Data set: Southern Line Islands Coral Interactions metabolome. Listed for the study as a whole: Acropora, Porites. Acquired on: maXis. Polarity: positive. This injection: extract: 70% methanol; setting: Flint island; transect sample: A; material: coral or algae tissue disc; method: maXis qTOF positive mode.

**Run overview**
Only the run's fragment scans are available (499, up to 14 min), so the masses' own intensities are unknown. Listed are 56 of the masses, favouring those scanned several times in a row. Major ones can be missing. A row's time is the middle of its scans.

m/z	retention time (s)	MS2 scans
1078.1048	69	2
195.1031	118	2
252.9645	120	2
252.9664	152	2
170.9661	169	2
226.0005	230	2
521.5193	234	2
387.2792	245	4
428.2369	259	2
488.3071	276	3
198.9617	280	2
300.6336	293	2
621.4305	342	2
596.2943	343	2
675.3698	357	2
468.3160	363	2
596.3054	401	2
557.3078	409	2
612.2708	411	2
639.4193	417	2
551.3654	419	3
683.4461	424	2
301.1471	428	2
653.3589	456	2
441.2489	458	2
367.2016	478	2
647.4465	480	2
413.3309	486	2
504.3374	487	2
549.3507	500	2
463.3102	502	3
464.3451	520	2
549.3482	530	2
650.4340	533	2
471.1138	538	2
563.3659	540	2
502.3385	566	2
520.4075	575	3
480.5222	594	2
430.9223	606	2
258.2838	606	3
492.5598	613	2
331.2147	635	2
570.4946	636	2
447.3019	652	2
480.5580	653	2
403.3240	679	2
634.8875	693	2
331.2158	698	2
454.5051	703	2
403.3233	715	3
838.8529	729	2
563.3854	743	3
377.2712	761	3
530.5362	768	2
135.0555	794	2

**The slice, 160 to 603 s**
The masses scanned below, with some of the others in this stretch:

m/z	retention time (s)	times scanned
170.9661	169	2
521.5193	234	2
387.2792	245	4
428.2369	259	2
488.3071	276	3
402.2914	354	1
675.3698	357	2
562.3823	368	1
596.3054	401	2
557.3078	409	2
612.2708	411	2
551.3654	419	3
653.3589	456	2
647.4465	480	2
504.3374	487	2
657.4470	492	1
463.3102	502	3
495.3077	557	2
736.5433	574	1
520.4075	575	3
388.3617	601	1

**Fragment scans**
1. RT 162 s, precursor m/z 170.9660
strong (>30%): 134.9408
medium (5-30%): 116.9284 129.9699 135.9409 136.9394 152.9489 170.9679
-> Likely inorganic or metal-containing ion.

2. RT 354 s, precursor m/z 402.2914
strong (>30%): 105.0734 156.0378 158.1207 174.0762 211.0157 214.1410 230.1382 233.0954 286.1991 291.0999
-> Ion formula probably C21H40NO6+. This scan alone may not settle the call. Much of the strong signal is not assigned to this ion.

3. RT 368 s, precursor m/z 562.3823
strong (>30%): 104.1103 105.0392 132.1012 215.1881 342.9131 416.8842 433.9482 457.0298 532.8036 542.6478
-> Ion formula probably C32H52NO7+. This spectrum alone may not be enough to confirm it. Much of the strong signal is not assigned to this ion.

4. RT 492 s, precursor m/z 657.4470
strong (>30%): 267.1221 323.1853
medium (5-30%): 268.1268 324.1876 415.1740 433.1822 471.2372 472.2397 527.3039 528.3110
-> [M+H]+ of C39H60O8; best candidate, uncertain: CC(C)(C)c1cc(CCC(=O)OCC(CO)(CO)COC(=O)CCc2cc(C(C)(C)C)c(O)c(C(C)(C)C)c2)cc(C(C)(C)C)c1O. Class: Benzene and substituted derivatives.
Peaks: m/z 267.1221 C14H19O5+ | m/z 323.1853 C18H27O5+ | m/z 415.1740 C23H27O7+ | m/z 433.1822 C23H29O8+ | m/z 471.2372 C27H35O7+ | m/z 527.3039 C31H43O7+
Candidates for C39H60O8 [M+H]+, with the chance of each: 60% CC(C)(C)c1cc(CCC(=O)OCC(CO)(CO)COC(=O)CCc2cc(C(C)(C)C)c(O)c(C(C)(C)C)c2)cc(C(C)(C)C)c1O | 7% CC(C)(C)c1cc(CCC(=O)OCC(C)(COC(=O)CCc2cc(C(C)(C)C)c(O)c(C(C)(C)C)c2)C(O)O)cc(C(C)(C)C)c1O | 33% none of these

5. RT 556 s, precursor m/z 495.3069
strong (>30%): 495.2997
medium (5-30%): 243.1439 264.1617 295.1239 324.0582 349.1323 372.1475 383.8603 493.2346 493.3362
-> Ion formula probably C29H45NaO3P+. Another ion of the same compound would help confirm this.

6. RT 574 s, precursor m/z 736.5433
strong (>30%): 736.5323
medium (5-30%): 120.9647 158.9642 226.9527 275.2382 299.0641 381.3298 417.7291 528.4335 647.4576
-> Tentatively the lipid HexCer 34:2;O3 (C40H75NO9, [M+Na]+). Another ion of the same compound would help confirm this.
Peaks: m/z 275.2382 C19H31O+ | m/z 381.3298 C22H46NaO3+ | m/z 528.4335 C32H59NNaO3+ | m/z 736.5323 precursor

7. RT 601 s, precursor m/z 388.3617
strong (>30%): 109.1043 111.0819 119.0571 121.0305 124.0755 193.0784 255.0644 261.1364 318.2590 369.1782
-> Ion formula probably C24H47NNaO+. Another ion of the same compound would help confirm this. Much of the strong signal is not assigned to this ion.

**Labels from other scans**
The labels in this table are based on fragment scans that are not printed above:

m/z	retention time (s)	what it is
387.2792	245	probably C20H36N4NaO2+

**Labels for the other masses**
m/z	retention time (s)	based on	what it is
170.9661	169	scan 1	probably an inorganic or metal-containing ion
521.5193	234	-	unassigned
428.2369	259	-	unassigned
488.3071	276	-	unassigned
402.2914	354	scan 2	tentatively C21H40NO6+ (the spectrum may be mixed)
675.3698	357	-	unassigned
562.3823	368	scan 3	tentatively C32H52NO7+ (the spectrum may be mixed)
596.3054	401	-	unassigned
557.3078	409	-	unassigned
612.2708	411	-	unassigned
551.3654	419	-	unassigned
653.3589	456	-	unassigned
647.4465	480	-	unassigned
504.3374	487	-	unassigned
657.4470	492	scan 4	tentatively CC(C)(C)c1cc(CCC(=O)OCC(CO)(CO)COC(=O)CCc2cc(C(C)(C)C)c(O)c(C(C)(C)C)c2)cc(C(C)(C)C)c1O, C39H60O8 [M+H]+, usually a lab contaminant
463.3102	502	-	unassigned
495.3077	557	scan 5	tentatively C29H45NaO3P+
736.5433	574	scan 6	tentatively HexCer 34:2;O3, C40H75NO9 [M+Na]+
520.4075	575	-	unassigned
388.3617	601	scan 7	tentatively C24H47NNaO+ (the spectrum may be mixed)